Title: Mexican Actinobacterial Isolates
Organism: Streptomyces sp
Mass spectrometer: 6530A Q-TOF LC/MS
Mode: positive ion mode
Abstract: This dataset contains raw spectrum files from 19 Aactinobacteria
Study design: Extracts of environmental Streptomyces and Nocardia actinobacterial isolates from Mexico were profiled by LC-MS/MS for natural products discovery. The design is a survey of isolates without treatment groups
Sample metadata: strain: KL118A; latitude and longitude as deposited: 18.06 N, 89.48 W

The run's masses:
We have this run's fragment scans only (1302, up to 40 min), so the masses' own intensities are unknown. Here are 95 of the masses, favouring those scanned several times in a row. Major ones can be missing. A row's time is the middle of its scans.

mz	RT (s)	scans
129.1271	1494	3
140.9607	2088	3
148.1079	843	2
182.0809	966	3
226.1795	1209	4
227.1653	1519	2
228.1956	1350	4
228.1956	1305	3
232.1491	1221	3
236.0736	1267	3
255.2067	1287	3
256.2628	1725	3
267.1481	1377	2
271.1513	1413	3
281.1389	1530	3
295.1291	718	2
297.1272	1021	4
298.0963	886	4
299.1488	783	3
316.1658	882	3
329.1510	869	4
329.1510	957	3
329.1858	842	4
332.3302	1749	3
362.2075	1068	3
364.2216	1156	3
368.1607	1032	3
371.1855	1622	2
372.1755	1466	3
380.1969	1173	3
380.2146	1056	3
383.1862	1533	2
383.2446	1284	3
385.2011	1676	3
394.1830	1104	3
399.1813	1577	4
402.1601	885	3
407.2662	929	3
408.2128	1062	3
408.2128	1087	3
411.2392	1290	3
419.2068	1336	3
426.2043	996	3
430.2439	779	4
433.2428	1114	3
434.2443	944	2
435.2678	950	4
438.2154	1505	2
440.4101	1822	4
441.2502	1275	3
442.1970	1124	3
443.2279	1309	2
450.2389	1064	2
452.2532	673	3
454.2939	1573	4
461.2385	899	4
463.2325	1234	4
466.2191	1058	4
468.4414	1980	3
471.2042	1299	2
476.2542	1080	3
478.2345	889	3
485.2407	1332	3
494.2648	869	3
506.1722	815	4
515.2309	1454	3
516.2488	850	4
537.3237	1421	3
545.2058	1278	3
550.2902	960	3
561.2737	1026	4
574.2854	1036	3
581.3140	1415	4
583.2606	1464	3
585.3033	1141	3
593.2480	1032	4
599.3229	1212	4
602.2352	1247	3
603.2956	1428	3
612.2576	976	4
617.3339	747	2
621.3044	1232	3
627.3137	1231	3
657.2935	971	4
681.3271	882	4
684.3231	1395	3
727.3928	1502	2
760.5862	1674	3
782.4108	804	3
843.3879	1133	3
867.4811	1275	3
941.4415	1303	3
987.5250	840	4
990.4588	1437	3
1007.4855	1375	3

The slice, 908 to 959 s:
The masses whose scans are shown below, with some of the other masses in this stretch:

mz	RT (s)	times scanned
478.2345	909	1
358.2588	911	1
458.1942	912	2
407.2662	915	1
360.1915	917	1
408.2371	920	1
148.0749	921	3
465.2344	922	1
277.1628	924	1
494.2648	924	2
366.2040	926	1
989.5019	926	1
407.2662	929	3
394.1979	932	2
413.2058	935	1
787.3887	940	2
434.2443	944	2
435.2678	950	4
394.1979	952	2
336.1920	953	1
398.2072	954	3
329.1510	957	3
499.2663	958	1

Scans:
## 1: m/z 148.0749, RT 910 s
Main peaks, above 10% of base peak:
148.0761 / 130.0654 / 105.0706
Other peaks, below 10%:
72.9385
Best ion formula, uncertain: C9H10NO+. Confidence 0.64.
Chance of each structure for C9H9NO [M+H]+: 0.04 2-phenylpropanenitrile oxide, CC(C#[N+][O-])c1ccccc1; 0.04 2-phenylethyl isocyanate, O=C=NCCc1ccccc1; 0.03 7-isocyanato-5-methylcyclohepta-1,2,4-triene, CC1=CC=C=CC(N=C=O)C1; 0.89 not listed
Peaks: 148.0761 = C9H10NO+ (precursor); 130.0654 = C9H8N+ (H2O lost); 105.0706 = C8H9+ (HNCO lost)

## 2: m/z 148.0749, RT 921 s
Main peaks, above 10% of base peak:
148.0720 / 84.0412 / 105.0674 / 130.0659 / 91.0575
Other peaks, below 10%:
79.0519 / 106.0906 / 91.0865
Neutral losses: HNCO to 105.0674.

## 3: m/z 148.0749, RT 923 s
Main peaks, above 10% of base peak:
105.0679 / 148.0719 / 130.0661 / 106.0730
Best ion formula, uncertain: C9H10NO+. Confidence 0.64.
Peaks: 130.0661 = C9H8N+ (H2O lost); 105.0679 = C8H9+ (HNCO lost)

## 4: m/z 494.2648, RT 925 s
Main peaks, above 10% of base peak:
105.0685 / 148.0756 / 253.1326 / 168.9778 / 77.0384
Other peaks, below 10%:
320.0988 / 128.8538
Tentative formulas, best first: C26H41NO6P+ 0.09.

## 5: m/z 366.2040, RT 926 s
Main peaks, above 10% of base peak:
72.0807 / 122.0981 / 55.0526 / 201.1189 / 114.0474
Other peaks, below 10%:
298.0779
Low-mass fragments fit 72.0807 C4H10N+, 55.0526 C4H7+.

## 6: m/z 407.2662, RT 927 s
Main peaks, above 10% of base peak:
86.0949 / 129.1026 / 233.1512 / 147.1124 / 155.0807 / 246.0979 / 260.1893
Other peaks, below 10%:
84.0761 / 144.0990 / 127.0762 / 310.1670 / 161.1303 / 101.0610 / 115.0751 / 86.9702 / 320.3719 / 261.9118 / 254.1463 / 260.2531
Low-mass fragments fit 127.0762 C7H11O2+, 86.0949 C5H12N+. Possible markers: 86.0949 (leucine or isoleucine immonium).

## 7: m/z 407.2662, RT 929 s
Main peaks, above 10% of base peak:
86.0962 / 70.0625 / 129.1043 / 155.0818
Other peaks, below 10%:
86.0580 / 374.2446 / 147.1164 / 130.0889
Best ion formula, uncertain: C21H35N4O4+. A better scan would help confirm this. Confidence 0.72.
Chance of each structure for C21H34N4O4 [M+H]+: 0.17 phenylalanylleucyllysine, CC(C)CC(NC(=O)C(N)Cc1ccccc1)C(=O)NC(CCCCN)C(=O)O; 0.08 FIK, CCC(C)C(NC(=O)C(N)Cc1ccccc1)C(=O)NC(CCCCN)C(=O)O; 0.06 leucylphenylalanyllysine, CC(C)CC(N)C(=O)NC(Cc1ccccc1)C(=O)NC(CCCCN)C(=O)O; 0.05 isoleucylphenylalanyllysine, CCC(C)C(N)C(=O)NC(Cc1ccccc1)C(=O)NC(CCCCN)C(=O)O; 0.64 not listed
Peaks: 155.0818 = C7H11N2O2+; 147.1164 = C11H15+; 86.0962 = C5H12N+

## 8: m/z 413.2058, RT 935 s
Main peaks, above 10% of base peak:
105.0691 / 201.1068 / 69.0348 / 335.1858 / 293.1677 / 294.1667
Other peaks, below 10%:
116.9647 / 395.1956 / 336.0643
Best ion formula, uncertain: C21H30N2NaO5+. Another ion of the same compound would help confirm this. Confidence 0.74.
Peaks: 395.1956 = C21H28N2NaO4+ (H2O lost); 335.1858 = C19H27O5+ (C2H3N2Na lost); 293.1677 = C15H26NaO4+; 201.1068 = C8H18NaO4+; 105.0691 = C8H9+; 69.0348 = C4H5O+

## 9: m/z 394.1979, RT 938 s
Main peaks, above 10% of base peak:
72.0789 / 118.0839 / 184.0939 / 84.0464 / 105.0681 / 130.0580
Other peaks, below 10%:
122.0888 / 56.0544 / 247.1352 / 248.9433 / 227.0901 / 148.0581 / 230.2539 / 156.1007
Low-mass fragments fit 118.0839 C5H12NO2+, 72.0789 C4H10N+.

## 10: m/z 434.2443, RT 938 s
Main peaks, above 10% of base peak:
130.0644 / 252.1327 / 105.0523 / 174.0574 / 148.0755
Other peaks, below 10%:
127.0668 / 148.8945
Tentative formulas, best first: C24H37NO4P+ 0.08. Low-mass fragments fit 105.0523 C4H9O3+.

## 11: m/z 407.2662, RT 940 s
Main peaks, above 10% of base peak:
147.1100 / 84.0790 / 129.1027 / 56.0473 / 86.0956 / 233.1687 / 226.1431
Ion C21H35N4O4+, likely [M+H]+ of C21H34N4O4; structure open. Confidence 0.74.
Chance of each structure for C21H34N4O4 [M+H]+: 0.26 phenylalanylleucyllysine, CC(C)CC(NC(=O)C(N)Cc1ccccc1)C(=O)NC(CCCCN)C(=O)O; 0.12 FIK, CCC(C)C(NC(=O)C(N)Cc1ccccc1)C(=O)NC(CCCCN)C(=O)O; 0.10 leucylphenylalanyllysine, CC(C)CC(N)C(=O)NC(Cc1ccccc1)C(=O)NC(CCCCN)C(=O)O; 0.09 isoleucylphenylalanyllysine, CCC(C)C(N)C(=O)NC(Cc1ccccc1)C(=O)NC(CCCCN)C(=O)O; 0.04 Ile-Lys-Phe, CCC(C)C(N)C(=O)NC(CCCCN)C(=O)NC(Cc1ccccc1)C(=O)O; 0.39 not listed
Peaks: 226.1431 = C12H20NO3+; 147.1100 = C6H15N2O2+; 129.1027 = C6H13N2O+; 86.0956 = C5H12N+; 84.0790 = C5H10N+; 56.0473 = C3H6N+

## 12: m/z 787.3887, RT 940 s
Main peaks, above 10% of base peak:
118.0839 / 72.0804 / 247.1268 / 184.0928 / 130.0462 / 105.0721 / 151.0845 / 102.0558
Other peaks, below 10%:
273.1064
Low-mass fragments fit 118.0839 C5H12NO2+, 102.0558 C4H8NO2+, 72.0804 C4H10N+.

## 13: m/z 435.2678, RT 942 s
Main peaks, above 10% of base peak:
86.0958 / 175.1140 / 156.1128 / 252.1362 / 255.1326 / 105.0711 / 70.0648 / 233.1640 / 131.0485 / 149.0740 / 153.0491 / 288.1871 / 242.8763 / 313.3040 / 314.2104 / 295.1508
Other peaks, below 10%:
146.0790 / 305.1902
Low-mass fragments fit 146.0790 C6H12NO3+, 86.0958 C5H12N+, 70.0648 C4H8N+. Possible markers: 86.0958 (leucine or isoleucine immonium), 70.0648 (proline immonium).

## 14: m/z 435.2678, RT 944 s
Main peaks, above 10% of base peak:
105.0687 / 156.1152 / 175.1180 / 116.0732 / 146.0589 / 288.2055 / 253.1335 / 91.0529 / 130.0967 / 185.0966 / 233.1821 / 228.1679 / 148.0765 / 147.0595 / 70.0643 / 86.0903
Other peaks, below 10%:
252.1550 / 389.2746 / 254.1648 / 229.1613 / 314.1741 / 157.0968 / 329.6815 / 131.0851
Tentative formulas, best first: C24H39N2O3S+ 0.14. Low-mass fragments fit 70.0643 C4H8N+.

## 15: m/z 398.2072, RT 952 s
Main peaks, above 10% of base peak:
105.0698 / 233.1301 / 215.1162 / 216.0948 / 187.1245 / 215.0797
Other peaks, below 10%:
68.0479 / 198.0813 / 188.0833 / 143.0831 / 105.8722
Best ion formula, uncertain: C22H28N3O4+. Confidence 0.71.
Peaks: 233.1301 = C18H17+; 216.0948 = C8H14N3O4+; 215.1162 = C13H15N2O+; 215.0797 = C12H11N2O2+; 105.0698 = C8H9+; 68.0479 = C4H6N+

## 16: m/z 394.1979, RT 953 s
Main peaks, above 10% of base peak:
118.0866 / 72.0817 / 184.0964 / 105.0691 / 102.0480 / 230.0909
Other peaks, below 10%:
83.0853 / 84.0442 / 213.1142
Low-mass fragments fit 118.0866 C5H12NO2+, 83.0853 C6H11+, 72.0817 C4H10N+.

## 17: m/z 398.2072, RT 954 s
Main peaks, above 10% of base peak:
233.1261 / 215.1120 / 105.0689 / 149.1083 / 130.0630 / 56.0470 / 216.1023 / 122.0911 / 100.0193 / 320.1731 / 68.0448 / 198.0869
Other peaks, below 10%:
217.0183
Best ion formula, uncertain: C22H28N3O4+. A better scan would help confirm this. Confidence 0.70.
Peaks: 320.1731 = C20H22N3O+ (C2H6O3 lost); 233.1261 = C13H17N2O2+; 216.1023 = C13H14NO2+; 198.0869 = C8H12N3O3+; 130.0630 = C9H8N+; 122.0911 = C3H12N3O2+; 105.0689 = C8H9+

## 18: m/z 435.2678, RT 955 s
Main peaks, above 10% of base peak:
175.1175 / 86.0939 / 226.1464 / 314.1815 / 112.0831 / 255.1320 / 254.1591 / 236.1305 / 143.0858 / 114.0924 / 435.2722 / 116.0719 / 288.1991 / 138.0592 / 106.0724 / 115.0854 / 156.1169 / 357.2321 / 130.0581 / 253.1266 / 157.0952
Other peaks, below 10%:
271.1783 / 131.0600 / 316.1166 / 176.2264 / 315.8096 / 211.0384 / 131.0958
Low-mass fragments fit 115.0854 C5H11N2O+, 114.0924 C6H12NO+.

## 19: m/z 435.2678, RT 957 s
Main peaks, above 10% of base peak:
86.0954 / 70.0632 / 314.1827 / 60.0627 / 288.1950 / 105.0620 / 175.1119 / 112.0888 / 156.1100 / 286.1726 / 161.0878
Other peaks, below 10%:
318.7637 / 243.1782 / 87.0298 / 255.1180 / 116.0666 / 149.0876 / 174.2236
Low-mass fragments fit 86.0954 C5H12N+, 70.0632 C4H8N+. Possible markers: 86.0954 (leucine or isoleucine immonium), 70.0632 (proline immonium).

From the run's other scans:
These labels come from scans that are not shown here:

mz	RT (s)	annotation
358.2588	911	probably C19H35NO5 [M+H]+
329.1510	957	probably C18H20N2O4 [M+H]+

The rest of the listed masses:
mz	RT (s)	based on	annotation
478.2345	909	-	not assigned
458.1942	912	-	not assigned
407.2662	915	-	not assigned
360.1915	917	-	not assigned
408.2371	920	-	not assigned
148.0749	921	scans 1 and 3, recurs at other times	tentatively C9H10NO+ (perhaps background, or a peak's tail)
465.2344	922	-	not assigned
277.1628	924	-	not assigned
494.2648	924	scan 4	not assigned
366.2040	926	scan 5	not assigned
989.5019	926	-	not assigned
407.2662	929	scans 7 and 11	probably C21H34N4O4 [M+H]+
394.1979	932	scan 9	not assigned
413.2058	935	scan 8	tentatively C21H30N2NaO5+
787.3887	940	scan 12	not assigned
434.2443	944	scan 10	not assigned
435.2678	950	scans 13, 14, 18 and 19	not assigned
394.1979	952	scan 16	not assigned
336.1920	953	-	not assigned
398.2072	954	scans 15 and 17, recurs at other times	tentatively C22H28N3O4+ (perhaps background, or a peak's tail)
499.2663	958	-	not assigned